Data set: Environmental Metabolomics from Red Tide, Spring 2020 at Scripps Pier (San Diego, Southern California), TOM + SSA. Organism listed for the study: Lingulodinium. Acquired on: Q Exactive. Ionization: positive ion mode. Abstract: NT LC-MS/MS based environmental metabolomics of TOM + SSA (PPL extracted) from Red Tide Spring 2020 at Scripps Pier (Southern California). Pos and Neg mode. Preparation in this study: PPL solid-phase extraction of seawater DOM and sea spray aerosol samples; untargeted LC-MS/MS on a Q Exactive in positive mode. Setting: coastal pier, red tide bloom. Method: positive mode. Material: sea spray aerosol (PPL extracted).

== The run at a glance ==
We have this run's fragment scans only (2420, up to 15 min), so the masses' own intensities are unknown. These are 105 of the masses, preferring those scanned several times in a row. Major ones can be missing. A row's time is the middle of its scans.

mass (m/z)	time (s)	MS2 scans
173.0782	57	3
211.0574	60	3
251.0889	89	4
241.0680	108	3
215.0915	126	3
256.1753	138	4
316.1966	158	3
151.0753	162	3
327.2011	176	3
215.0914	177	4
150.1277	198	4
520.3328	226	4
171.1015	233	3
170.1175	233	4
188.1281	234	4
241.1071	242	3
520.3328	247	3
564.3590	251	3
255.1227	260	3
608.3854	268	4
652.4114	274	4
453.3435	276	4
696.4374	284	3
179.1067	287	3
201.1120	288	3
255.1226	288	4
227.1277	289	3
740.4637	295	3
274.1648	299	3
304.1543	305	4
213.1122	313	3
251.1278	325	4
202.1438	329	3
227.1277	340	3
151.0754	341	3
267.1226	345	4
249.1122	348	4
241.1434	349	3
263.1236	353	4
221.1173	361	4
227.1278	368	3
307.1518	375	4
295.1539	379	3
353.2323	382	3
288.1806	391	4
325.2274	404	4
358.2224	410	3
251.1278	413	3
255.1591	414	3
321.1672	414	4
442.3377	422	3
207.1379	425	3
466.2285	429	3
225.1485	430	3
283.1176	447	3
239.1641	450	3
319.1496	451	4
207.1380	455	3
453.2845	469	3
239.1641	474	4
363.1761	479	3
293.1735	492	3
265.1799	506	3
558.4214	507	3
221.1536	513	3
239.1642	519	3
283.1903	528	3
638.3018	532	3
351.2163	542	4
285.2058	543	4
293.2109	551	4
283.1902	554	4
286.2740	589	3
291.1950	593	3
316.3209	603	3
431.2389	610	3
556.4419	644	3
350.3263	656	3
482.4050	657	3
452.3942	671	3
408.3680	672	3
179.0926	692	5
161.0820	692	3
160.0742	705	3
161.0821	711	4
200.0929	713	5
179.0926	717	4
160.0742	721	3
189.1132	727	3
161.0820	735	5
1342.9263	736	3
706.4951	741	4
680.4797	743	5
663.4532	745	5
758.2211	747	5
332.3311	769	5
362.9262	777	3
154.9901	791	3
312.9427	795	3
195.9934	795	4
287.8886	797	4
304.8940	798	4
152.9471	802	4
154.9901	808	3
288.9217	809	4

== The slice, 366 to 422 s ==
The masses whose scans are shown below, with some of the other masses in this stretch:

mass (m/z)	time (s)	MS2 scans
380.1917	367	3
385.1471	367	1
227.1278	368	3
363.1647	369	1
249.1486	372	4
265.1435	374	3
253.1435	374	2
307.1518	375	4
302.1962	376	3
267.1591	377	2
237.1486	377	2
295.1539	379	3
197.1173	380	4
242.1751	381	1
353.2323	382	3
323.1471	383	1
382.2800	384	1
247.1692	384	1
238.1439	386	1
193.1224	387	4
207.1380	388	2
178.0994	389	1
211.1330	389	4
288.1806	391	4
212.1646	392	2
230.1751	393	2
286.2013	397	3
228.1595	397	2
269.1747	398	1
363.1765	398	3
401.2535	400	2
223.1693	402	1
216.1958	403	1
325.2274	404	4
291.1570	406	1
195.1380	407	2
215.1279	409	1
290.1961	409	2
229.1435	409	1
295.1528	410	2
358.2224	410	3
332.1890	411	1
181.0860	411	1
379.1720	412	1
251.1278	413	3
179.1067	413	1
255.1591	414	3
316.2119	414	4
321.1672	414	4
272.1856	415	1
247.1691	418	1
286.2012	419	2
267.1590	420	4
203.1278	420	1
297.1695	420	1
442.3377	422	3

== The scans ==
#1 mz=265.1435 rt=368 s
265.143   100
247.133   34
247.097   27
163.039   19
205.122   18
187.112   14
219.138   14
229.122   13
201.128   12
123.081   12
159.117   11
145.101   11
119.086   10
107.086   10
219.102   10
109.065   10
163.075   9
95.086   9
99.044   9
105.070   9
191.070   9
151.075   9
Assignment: The ion is C15H21O4+. (p = 1.00).
Possible structures for C15H22O5 [M+H-H2O]+ (probability):
  0.27 artemisinin, CC1CCC2C(C)C(=O)OC3OC4(C)CCC1C32OO4
  0.73 none of these

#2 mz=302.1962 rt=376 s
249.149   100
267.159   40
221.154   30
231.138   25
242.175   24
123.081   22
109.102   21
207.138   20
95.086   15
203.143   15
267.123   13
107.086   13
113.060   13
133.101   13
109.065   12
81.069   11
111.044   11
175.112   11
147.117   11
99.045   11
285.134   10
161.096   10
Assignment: Fragment formulas: 267.159 C15H23O4+, 249.149 C15H21O3+, 242.175 C13H24NO3+, 231.138 C15H19O2+, 221.154 C14H21O2+, 109.102 C8H13+. The ion is C15H28NO5+. (p = 1.00)

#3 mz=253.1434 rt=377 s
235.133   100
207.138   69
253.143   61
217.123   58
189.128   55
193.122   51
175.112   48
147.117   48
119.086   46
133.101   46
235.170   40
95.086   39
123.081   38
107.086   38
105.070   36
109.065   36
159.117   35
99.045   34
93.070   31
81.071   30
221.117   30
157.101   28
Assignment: The ion is C14H21O4+. (p = 1.00)

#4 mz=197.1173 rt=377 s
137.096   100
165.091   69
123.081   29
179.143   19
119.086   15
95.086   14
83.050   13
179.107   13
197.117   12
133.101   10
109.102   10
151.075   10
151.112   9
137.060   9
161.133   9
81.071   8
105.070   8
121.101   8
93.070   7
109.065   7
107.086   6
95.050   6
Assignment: Level 3: related to the [M+H]+ ion of Methyl jasmonate, CCC=CCC1C(=O)CCC1CC(=O)OC, with -C2H4 (-28.0313 Da). That gives C11H16O3 ([M+H]+). The link is tentative.

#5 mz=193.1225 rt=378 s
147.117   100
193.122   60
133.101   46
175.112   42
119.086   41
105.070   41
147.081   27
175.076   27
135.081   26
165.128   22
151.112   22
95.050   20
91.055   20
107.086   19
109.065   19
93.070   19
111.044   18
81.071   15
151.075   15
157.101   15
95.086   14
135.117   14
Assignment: The ion is C12H17O2+. (p = 1.00)

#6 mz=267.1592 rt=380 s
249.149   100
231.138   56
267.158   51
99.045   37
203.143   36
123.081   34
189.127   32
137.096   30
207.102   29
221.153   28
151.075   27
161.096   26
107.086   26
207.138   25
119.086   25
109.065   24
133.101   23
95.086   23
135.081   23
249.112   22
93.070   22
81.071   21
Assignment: Assigned product ions: 249.149 C15H21O3+, 231.138 C15H19O2+, 203.143 C14H19O+, 99.045 C5H7O2+. The ion is C15H23O4+. (p = 1.00)

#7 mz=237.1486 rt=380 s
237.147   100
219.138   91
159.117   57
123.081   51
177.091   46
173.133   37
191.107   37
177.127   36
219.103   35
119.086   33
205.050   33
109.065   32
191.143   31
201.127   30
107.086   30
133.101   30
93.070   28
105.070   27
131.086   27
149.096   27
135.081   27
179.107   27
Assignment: Fragments: 219.138 C14H19O2+, 159.117 C12H15+. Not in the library, but it fragments like parthenolide (C=C1C(=O)OC2C1CCC(C)=CCCC1(C)OC21) offset by -12.0000 = -C. That gives C14H20O3 ([M+H]+). The formula is firmer than the structure.

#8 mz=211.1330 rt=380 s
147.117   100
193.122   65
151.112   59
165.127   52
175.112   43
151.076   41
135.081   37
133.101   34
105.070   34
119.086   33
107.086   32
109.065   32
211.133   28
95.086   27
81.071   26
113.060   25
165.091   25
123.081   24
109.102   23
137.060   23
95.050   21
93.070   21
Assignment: The ion is C12H19O3+. (p = 1.00)

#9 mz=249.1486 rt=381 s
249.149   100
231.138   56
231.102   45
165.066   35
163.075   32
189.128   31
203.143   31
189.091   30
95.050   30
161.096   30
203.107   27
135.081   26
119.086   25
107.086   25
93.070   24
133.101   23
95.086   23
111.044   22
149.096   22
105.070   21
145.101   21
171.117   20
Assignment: The ion is C15H21O3+. (p = 1.00)

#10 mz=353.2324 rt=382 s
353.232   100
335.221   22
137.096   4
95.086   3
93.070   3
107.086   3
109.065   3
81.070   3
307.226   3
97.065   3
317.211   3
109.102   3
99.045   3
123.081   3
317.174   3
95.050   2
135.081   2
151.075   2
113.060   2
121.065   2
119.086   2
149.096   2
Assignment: Assigned ions: 335.221 C20H31O4+, 107.086 C8H11+, 95.086 C7H11+, 93.070 C7H9+. The ion is C20H33O5+. (p = 1.00)

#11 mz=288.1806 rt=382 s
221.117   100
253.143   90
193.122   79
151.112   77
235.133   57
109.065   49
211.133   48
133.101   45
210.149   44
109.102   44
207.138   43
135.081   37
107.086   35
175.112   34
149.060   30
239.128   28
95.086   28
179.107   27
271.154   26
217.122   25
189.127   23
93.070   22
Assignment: Fragment formulas: 253.143 C14H21O4+, 235.133 C14H19O3+, 221.117 C13H17O3+, 193.122 C12H17O2+, 151.112 C10H15O+, 109.065 C7H9O+. The ion is C14H26NO5+. (p = 1.00)

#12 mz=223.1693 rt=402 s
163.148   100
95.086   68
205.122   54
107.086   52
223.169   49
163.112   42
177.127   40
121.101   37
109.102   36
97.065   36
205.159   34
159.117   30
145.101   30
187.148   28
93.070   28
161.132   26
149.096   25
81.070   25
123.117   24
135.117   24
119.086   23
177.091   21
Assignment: Neutral losses: H2O to 205.159, 2 H2O to 187.148, C2H6O to 177.127, C2H4O2 to 163.148. Assigned ions: 163.148 C12H19+, 107.086 C8H11+, 95.086 C7H11+. C14H23O2+; most likely C14H22O2 as [M+H]+. No structure assigned. (p = 0.84)

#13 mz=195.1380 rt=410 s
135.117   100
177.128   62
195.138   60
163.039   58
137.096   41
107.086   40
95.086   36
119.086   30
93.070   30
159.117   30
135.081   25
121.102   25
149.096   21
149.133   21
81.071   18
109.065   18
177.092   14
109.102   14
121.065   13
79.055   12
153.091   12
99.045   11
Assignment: Assigned ions: 177.128 C12H17O+, 135.117 C10H15+, 107.086 C8H11+. The ion is C12H19O2+. May be an in-source fragment. (p = 1.00)

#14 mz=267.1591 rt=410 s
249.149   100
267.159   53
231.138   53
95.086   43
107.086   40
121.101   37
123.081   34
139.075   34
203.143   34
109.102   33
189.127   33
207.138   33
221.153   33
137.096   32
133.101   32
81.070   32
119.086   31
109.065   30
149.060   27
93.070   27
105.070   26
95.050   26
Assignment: The ion is C15H23O4+. (p = 1.00)

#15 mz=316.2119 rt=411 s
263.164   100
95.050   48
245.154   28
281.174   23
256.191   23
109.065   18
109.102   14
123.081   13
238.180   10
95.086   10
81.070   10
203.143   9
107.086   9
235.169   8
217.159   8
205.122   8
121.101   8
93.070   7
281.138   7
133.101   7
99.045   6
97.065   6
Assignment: The ion is C16H30NO5+. (p = 1.00)

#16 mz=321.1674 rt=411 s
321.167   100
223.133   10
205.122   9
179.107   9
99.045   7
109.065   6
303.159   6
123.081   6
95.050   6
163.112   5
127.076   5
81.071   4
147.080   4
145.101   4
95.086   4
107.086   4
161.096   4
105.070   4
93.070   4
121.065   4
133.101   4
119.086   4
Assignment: Peaks explained: 223.133 C13H19O3+, 205.122 C13H17O2+, 179.107 C11H15O2+. C16H26NaO5+; most likely C16H26O5 as [M+Na]+. No structure assigned. (p = 0.93)

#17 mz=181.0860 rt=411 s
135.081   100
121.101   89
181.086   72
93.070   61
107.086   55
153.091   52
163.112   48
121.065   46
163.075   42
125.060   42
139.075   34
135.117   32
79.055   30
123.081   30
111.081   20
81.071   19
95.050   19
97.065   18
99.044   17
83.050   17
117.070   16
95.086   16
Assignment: The ion is C10H13O3+. (p = 1.00)

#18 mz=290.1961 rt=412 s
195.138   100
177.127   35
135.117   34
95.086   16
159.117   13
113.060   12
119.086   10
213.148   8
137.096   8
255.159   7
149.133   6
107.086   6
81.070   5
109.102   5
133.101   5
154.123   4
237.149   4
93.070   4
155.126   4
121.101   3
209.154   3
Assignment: Peaks explained: 195.138 C12H19O2+, 177.127 C12H17O+, 159.117 C12H15+, 135.117 C10H15+, 113.060 C6H9O2+, 95.086 C7H11+. The ion is C14H28NO5+. (p = 1.00)

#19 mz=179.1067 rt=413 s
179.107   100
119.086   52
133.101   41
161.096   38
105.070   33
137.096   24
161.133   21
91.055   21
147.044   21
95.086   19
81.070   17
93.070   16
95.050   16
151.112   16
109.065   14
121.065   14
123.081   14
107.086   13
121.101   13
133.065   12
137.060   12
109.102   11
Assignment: The ion is C11H15O2+. (p = 1.00)

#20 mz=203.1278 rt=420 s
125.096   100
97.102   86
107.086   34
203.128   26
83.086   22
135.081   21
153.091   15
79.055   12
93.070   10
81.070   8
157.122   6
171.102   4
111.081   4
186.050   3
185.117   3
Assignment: Peaks explained: 125.096 C8H13O+, 97.102 C7H13+. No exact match. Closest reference: Azelaic acid, O=C(O)CCCCCCCC(=O)O ([M+H]+ 189.1121), shifted by +14.0157 (+CH2). Likely C10H18O4, observed as [M+H]+. Likely change: one more CH2 (methylated form or homolog). The scaffold is a hypothesis.

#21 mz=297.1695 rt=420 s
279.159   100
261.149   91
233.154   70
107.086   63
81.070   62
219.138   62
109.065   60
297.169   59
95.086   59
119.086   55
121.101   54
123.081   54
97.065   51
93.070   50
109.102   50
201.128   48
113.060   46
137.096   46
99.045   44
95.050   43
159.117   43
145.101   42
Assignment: Assigned product ions: 279.159 C16H23O4+, 261.149 C16H21O3+, 233.154 C15H21O2+, 219.138 C14H19O2+, 107.086 C8H11+, 81.070 C6H9+. The ion is C16H25O5+. (p = 0.98)

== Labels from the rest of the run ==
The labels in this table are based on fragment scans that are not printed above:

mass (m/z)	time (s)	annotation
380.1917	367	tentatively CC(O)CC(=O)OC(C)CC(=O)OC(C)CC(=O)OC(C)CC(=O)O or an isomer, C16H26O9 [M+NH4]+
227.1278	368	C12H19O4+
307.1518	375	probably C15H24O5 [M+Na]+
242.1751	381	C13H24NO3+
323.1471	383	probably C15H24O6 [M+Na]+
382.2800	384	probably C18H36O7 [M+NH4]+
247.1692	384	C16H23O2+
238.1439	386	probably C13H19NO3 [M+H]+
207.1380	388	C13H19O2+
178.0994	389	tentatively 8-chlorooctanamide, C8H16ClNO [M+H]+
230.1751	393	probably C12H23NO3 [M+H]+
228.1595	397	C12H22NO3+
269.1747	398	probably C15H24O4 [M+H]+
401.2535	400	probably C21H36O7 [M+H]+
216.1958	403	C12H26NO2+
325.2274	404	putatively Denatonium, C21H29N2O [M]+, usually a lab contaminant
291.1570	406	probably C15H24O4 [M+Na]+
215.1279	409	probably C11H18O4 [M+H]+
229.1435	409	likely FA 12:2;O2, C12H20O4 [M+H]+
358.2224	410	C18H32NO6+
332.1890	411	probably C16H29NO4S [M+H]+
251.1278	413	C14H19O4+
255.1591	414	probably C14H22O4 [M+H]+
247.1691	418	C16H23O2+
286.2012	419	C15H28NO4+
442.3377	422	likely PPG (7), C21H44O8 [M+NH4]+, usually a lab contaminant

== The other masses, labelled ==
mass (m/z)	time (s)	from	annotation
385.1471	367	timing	probably [M+Na]+ of the molecule that gives 380.1917 (C16H26O9)
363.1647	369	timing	probably [M+H]+ of the molecule that gives 380.1917 (C16H26O9)
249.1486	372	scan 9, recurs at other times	C15H21O3+ (perhaps background, or a peak's tail)
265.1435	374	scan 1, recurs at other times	C15H21O4+ (perhaps background, or a peak's tail)
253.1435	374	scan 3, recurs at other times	C14H21O4+ (perhaps background, or a peak's tail)
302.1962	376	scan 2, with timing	probably [M+NH4]+ of the molecule that gives 307.1518 (C15H24O5)
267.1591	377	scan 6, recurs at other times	C15H23O4+ (perhaps background, or a peak's tail)
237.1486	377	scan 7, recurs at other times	probably C14H20O3 [M+H]+ (perhaps background, or a peak's tail)
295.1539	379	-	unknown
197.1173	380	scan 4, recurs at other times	probably C11H16O3 [M+H]+ (perhaps background, or a peak's tail)
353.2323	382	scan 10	C20H33O5+
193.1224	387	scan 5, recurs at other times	C12H17O2+ (perhaps background, or a peak's tail)
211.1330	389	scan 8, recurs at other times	C12H19O3+ (perhaps background, or a peak's tail)
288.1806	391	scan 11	C14H26NO5+
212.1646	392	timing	probably [M+H-H2O]+ of the molecule that gives 230.1751 (C12H23NO3)
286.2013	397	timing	probably [M+NH4]+ of the molecule that gives 269.1747 (C15H24O4)
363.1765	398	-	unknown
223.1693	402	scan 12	probably C14H22O2 [M+H]+
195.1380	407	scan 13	C12H19O2+
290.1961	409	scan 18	C14H28NO5+
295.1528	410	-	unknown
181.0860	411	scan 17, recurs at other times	C10H13O3+ (perhaps background, or a peak's tail)
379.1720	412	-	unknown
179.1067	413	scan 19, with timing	probably [M+H-2H2O]+ of the molecule that gives 215.1279 (C11H18O4)
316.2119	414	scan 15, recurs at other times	C16H30NO5+ (perhaps background, or a peak's tail)
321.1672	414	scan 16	probably C16H26O5 [M+Na]+
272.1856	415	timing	probably [M+NH4]+ of the molecule that gives 255.1591 (C14H22O4)
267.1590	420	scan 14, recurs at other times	C15H23O4+ (perhaps background, or a peak's tail)
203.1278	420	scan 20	probably C10H18O4 [M+H]+
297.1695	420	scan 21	C16H25O5+

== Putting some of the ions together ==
- At 367 s, 3 masses probably come from one molecule, tentatively CC(O)CC(=O)OC(C)CC(=O)OC(C)CC(=O)OC(C)CC(=O)O or an isomer (C16H26O9): 380.1917 [M+NH4]+, 363.1647 [M+H]+ and 385.1471 [M+Na]+.
- At 375 s, 2 masses probably come from one molecule, C15H24O5: 307.1518 [M+Na]+ and 302.1962 [M+NH4]+.
- At 393 s, 2 masses probably come from one molecule, C12H23NO3: 230.1751 [M+H]+ and 212.1646 [M+H-H2O]+.
- At 398 s, 2 masses probably come from one molecule, C15H24O4: 269.1747 [M+H]+ and 286.2013 [M+NH4]+.
- At 409 s, 2 masses probably come from one molecule, C11H18O4: 215.1279 [M+H]+ and 179.1067 [M+H-2H2O]+.
- At 414 s, 2 masses probably come from one molecule, C14H22O4: 255.1591 [M+H]+ and 272.1856 [M+NH4]+.